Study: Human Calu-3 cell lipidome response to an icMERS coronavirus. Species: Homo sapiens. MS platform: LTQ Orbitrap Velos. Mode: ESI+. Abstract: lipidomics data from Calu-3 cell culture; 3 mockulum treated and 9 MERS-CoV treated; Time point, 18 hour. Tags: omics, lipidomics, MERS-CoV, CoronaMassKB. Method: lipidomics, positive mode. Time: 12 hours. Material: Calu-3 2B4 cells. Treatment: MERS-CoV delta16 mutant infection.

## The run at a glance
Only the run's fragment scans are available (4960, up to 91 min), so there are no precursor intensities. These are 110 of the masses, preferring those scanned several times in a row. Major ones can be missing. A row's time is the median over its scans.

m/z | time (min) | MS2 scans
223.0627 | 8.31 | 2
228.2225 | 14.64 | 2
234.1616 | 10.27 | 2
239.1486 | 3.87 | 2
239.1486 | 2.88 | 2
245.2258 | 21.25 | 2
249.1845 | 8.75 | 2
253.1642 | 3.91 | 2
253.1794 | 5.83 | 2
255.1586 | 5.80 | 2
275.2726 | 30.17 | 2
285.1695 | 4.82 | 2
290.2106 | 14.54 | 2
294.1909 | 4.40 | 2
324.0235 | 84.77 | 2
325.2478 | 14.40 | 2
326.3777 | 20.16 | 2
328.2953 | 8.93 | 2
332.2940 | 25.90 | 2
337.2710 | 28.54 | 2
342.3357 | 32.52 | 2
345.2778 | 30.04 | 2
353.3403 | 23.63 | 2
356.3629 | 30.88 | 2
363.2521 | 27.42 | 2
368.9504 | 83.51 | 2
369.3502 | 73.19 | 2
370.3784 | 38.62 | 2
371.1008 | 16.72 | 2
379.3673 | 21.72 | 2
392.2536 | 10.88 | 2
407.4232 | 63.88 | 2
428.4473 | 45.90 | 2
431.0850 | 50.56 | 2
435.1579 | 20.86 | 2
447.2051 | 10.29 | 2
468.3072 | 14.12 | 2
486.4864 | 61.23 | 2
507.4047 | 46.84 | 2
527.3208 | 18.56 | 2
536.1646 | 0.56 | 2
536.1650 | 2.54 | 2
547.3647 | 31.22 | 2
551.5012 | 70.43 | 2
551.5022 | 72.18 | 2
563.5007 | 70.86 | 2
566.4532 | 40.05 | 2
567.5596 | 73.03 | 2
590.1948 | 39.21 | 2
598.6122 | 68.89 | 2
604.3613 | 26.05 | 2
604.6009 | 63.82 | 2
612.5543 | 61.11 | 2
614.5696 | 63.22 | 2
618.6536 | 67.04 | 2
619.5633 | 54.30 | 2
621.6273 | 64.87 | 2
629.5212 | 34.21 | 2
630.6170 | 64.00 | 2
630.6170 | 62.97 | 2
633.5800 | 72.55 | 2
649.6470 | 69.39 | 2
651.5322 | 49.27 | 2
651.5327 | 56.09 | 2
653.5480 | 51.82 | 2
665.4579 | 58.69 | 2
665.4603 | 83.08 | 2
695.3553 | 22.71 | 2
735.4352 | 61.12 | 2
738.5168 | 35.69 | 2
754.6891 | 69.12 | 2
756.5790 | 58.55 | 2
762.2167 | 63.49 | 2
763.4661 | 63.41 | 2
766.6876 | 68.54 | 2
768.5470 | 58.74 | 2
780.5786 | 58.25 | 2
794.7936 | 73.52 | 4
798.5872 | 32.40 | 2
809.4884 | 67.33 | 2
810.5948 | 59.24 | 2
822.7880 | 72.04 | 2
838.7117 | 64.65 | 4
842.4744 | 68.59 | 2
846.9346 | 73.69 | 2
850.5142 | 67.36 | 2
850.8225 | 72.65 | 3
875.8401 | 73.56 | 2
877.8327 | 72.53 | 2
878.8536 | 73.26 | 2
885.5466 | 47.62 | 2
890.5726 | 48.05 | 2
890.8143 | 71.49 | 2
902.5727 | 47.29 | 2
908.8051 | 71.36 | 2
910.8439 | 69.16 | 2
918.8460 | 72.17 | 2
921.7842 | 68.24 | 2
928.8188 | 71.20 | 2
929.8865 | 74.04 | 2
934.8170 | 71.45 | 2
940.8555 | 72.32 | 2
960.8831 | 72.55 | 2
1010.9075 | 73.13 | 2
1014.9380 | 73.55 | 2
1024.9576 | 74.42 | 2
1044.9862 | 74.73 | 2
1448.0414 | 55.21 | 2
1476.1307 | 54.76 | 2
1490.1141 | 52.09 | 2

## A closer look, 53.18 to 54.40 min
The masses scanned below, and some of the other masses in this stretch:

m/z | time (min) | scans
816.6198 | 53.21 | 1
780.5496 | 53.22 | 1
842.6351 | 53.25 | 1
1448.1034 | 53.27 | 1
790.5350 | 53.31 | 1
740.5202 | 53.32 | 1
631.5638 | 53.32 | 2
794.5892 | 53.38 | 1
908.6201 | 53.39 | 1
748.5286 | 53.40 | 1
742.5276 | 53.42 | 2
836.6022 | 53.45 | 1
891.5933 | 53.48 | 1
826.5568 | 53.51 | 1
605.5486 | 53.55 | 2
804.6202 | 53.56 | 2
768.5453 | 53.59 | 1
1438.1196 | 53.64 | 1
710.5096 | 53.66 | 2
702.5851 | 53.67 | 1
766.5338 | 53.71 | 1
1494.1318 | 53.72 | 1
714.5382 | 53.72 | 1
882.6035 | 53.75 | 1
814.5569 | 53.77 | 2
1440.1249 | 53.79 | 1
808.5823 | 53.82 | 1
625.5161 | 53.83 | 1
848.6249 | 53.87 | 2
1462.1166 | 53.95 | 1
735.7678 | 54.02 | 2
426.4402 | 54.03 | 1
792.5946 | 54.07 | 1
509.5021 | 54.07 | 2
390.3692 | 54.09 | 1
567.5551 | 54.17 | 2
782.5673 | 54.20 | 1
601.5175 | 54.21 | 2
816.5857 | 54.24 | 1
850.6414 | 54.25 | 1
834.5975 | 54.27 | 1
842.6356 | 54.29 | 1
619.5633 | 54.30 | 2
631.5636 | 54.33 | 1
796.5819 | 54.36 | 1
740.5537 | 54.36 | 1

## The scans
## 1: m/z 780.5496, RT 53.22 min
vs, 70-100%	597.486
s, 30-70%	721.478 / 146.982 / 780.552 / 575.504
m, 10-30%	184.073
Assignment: C42H80NNaO8P+; most likely C42H80NO8P as [M+Na]+. No structure assigned. Estimated probability 0.83. Class: Glycerophospholipids.
Annotated peaks: 146.982: C2H5NaO4P+ | 721.478: C39H71NaO8P+ loss of C3H9N | 780.552: precursor

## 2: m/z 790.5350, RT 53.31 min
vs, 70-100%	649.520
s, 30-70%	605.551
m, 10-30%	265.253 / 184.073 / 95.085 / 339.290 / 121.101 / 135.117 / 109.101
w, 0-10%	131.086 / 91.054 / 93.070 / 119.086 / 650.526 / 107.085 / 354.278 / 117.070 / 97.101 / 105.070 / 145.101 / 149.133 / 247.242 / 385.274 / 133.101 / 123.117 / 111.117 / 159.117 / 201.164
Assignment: Composition C45H77NO8P+; not identified further. Estimated probability 0.97. Class: Glycerophospholipids. This scan alone may not settle the call.
Annotated peaks: 91.054: C7H7+ | 93.070: C7H9+ | 95.085: C7H11+ | 97.101: C7H13+ | 105.070: C8H9+ | 107.085: C8H11+ | 109.101: C8H13+ | 111.117: C8H15+ | 117.070: C9H9+ | 119.086: C9H11+ | 121.101: C9H13+ | 123.117: C9H15+ | 131.086: C10H11+ | 133.101: C10H13+ | 135.117: C10H15+ | 145.101: C11H13+ | 149.133: C11H17+ | 159.117: C12H15+ | 184.073: C5H15NO4P+ | 247.242: C18H31+ | 265.253: C18H33O+ | 339.290: C21H39O3+ | 385.274: C25H37O3+ | 605.551: C39H73O4+ | 649.520: C43H69O4+

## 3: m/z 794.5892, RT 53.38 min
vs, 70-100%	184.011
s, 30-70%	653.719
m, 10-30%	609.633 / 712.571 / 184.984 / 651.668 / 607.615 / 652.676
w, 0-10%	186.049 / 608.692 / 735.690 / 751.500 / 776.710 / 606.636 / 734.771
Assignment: Best ion formula, uncertain: C42H85NO10P+. This scan alone may not settle the call. Some main peaks are unassigned, so the spectrum may be mixed.

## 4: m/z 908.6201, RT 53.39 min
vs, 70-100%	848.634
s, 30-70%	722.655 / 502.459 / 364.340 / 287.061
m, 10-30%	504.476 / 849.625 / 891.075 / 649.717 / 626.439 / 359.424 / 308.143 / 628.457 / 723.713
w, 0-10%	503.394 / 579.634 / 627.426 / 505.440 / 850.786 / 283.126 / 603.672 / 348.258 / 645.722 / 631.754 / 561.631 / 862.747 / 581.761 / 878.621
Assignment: Best ion formula, uncertain: C47H91NO13P+.

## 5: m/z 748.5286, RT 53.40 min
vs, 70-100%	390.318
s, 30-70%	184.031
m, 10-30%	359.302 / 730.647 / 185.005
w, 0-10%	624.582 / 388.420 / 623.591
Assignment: Best ion formula, uncertain: C43H75NO7P+. This scan alone may not settle the call. Estimated probability 0.70.
Annotated peaks: 390.318: C28H40N+

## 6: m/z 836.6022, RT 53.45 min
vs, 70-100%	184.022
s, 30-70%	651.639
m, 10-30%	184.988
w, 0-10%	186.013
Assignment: Best ion formula, uncertain: C48H85NO8P+. What was isolated is the M+2 isotope of that ion.

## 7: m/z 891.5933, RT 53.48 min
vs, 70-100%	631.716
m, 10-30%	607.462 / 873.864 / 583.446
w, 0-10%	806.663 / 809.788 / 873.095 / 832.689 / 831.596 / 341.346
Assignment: Best ion formula, uncertain: C47H88O13P+. This scan alone may not settle the call. Some main peaks are unassigned, so the spectrum may be mixed.

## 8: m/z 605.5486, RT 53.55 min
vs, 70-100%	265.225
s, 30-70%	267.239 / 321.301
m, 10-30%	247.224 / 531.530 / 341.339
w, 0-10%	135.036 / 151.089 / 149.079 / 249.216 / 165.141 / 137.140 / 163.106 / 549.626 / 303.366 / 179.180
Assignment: Composition C39H73O4+; not identified further. This scan alone may not settle the call. Some main peaks are unassigned, so the spectrum may be mixed.

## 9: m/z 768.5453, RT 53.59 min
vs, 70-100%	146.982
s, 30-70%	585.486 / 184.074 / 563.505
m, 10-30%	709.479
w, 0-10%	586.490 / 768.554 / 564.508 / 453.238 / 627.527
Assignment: C41H80NNaO8P+; most likely C41H80NO8P as [M+Na]+. No structure assigned. Estimated probability 0.74. Class: Glycerophospholipids.
Annotated peaks: 146.982: C2H5NaO4P+ | 563.505: C36H67O4+ | 709.479: C38H71NaO8P+ loss of C3H9N | 768.554: precursor

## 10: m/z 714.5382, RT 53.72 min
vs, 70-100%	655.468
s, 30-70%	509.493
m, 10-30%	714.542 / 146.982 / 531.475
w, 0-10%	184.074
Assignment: Probably PC O-30:0, C38H78NO7P, as [M+Na]+. Estimated probability 0.89.
Annotated peaks: 146.982: C2H5NaO4P+ | 509.493: C33H65O3+ | 531.475: C33H64NaO3+ | 655.468: C35H69NaO7P+ loss of C3H9N | 714.542: precursor

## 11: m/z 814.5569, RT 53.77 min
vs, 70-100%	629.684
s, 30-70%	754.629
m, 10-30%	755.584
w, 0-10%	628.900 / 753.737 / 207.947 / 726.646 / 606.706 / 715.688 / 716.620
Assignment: Best ion formula, uncertain: C44H81NO10P+. This scan alone may not settle the call. Some main peaks are unassigned, so the spectrum may be mixed.

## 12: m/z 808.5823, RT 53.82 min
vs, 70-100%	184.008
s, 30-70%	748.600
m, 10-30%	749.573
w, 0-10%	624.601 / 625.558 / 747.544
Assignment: Best ion formula, uncertain: C46H83NO8P+. This scan alone may not settle the call. Estimated probability 0.70.
Annotated peaks: 625.558: C42H73O3+ | 749.573: C44H80NO6P+•

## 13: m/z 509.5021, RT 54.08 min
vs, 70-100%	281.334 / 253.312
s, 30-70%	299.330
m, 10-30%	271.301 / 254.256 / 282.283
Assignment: Composition C32H65N2O2+; not identified further. This scan alone may not settle the call. Some main peaks are unassigned, so the spectrum may be mixed.

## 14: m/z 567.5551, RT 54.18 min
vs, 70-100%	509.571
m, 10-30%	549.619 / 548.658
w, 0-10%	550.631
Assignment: Likely inorganic or metal-containing ion. Estimated probability 0.65.

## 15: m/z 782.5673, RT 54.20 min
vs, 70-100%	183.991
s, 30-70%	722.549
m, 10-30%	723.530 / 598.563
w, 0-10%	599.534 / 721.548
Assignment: Best ion formula, uncertain: C44H81NO8P+.

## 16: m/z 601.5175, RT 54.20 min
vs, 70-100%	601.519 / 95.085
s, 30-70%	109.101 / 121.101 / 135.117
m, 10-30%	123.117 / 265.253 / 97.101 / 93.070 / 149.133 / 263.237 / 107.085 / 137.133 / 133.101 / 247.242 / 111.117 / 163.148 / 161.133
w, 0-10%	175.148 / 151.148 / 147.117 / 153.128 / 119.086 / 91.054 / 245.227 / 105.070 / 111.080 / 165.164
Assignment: C39H69O4+; most likely C39H70O5 as [M+H-H2O]+. No structure assigned. Estimated probability 0.84.
Annotated peaks: 91.054: C7H7+ | 93.070: C7H9+ | 95.085: C7H11+ | 97.101: C7H13+ | 105.070: C8H9+ | 107.085: C8H11+ | 109.101: C8H13+ | 111.080: C7H11O+ | 111.117: C8H15+ | 119.086: C9H11+ | 121.101: C9H13+ | 123.117: C9H15+ | 133.101: C10H13+ | 135.117: C10H15+ | 137.133: C10H17+ | 147.117: C11H15+ | 149.133: C11H17+ | 151.148: C11H19+ | 153.128: C10H17O+ | 161.133: C12H17+ | 163.148: C12H19+ | 165.164: C12H21+ | 175.148: C13H19+ | 245.227: C18H29+ | 247.242: C18H31+ | 263.237: C18H31O+ | 265.253: C18H33O+ | 601.519: precursor

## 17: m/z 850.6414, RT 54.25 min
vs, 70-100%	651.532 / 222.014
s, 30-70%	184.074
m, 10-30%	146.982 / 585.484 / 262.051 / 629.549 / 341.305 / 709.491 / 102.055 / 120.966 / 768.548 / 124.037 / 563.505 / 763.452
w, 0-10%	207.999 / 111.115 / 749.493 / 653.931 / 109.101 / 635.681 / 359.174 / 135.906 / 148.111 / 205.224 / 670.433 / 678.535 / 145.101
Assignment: Low-mass fragments fit 145.101 C11H13+, 109.101 C8H13+, 102.055 C4H8NO2+.

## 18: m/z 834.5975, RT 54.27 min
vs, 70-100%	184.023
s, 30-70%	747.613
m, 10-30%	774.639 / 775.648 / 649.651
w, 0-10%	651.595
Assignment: Tentatively the lipid PC 40:6 (C48H84NO8P, [M+H]+). Estimated probability 0.57.
Annotated peaks: 184.023: C7H6NO5+

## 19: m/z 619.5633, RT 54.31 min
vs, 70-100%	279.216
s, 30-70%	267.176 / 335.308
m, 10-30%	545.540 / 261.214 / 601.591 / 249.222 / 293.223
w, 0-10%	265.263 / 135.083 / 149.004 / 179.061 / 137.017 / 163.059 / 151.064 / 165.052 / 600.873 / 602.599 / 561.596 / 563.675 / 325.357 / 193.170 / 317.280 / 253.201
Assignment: Composition C40H75O4+; not identified further. This scan alone may not settle the call. Some main peaks are unassigned, so the spectrum may be mixed.

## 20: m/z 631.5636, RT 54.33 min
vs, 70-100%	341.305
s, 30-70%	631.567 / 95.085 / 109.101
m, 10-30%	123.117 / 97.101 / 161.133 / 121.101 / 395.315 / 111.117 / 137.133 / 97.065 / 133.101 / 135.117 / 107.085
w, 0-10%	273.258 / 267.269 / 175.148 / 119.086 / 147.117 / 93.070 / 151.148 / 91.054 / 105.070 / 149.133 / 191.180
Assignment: C41H75O4+; most likely C41H76O5 as [M+H-H2O]+. No structure assigned. Estimated probability 0.91. Class: Glycerolipids.
Annotated peaks: 91.054: C7H7+ | 93.070: C7H9+ | 95.085: C7H11+ | 97.065: C6H9O+ | 97.101: C7H13+ | 105.070: C8H9+ | 107.085: C8H11+ | 109.101: C8H13+ | 111.117: C8H15+ | 119.086: C9H11+ | 121.101: C9H13+ | 123.117: C9H15+ | 133.101: C10H13+ | 135.117: C10H15+ | 137.133: C10H17+ | 147.117: C11H15+ | 149.133: C11H17+ | 151.148: C11H19+ | 161.133: C12H17+ | 175.148: C13H19+ | 191.180: C14H23+ | 267.269: C18H35O+ | 273.258: C20H33+ | 341.305: C21H41O3+ | 395.315: C24H43O4+ | 631.567: precursor

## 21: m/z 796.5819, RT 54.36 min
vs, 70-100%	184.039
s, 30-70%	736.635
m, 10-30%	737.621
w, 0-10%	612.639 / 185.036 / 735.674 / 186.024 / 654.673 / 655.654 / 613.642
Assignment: Best ion formula, uncertain: C45H83NO8P+.
Annotated peaks: 184.039: C11H6NO2+ | 185.036: C8H10O3P+

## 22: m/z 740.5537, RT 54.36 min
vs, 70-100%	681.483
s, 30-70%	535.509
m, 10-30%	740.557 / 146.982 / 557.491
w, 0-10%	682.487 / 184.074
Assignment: Tentatively the lipid PC O-32:1 (C40H80NO7P, [M+Na]+). Estimated probability 0.54.
Annotated peaks: 146.982: C2H5NaO4P+ | 681.483: C37H71NaO7P+ loss of C3H9N | 740.557: precursor

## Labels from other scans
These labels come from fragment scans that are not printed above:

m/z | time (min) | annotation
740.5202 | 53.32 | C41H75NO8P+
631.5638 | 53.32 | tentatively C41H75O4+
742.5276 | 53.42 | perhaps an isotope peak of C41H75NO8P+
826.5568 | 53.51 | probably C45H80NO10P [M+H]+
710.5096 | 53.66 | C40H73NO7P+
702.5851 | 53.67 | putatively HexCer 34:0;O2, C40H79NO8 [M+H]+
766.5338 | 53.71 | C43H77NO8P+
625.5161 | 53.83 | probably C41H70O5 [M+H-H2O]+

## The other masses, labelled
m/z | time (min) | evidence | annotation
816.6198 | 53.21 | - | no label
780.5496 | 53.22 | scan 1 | probably C42H80NO8P [M+Na]+
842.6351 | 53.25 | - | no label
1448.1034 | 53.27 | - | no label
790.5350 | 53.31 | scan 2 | probably C45H77NO8P+
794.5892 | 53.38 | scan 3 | tentatively C42H85NO10P+ (the spectrum may be mixed)
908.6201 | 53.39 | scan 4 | tentatively C47H91NO13P+
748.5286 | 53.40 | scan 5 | tentatively C43H75NO7P+
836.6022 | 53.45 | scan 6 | perhaps an isotope peak of C48H85NO8P+
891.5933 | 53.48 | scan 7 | tentatively C47H88O13P+ (the spectrum may be mixed)
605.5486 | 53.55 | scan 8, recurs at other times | probably C39H73O4+ (the spectrum may be mixed) (perhaps background, or a peak's tail)
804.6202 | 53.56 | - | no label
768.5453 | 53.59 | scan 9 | probably C41H80NO8P [M+Na]+
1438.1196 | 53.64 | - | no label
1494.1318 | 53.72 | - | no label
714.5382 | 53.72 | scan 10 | likely PC O-30:0, C38H78NO7P [M+Na]+
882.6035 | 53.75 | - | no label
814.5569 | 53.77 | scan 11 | tentatively C44H81NO10P+ (the spectrum may be mixed)
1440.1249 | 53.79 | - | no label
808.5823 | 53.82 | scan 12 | tentatively C46H83NO8P+
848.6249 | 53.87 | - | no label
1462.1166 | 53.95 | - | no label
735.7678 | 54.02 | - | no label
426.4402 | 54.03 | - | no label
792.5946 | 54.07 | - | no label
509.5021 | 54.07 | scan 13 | probably C32H65N2O2+ (the spectrum may be mixed)
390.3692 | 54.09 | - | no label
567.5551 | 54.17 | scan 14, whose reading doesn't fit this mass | no label
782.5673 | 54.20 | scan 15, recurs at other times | tentatively C44H81NO8P+ (perhaps background, or a peak's tail)
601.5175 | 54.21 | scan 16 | probably C39H70O5 [M+H-H2O]+
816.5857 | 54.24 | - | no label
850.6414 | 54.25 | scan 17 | no label
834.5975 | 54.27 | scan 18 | tentatively PC 40:6, C48H84NO8P [M+H]+
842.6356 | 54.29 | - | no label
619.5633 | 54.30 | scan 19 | probably C40H75O4+ (the spectrum may be mixed)
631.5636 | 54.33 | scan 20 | probably C41H76O5 [M+H-H2O]+
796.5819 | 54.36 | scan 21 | tentatively C45H83NO8P+
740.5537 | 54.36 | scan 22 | tentatively PC O-32:1, C40H80NO7P [M+Na]+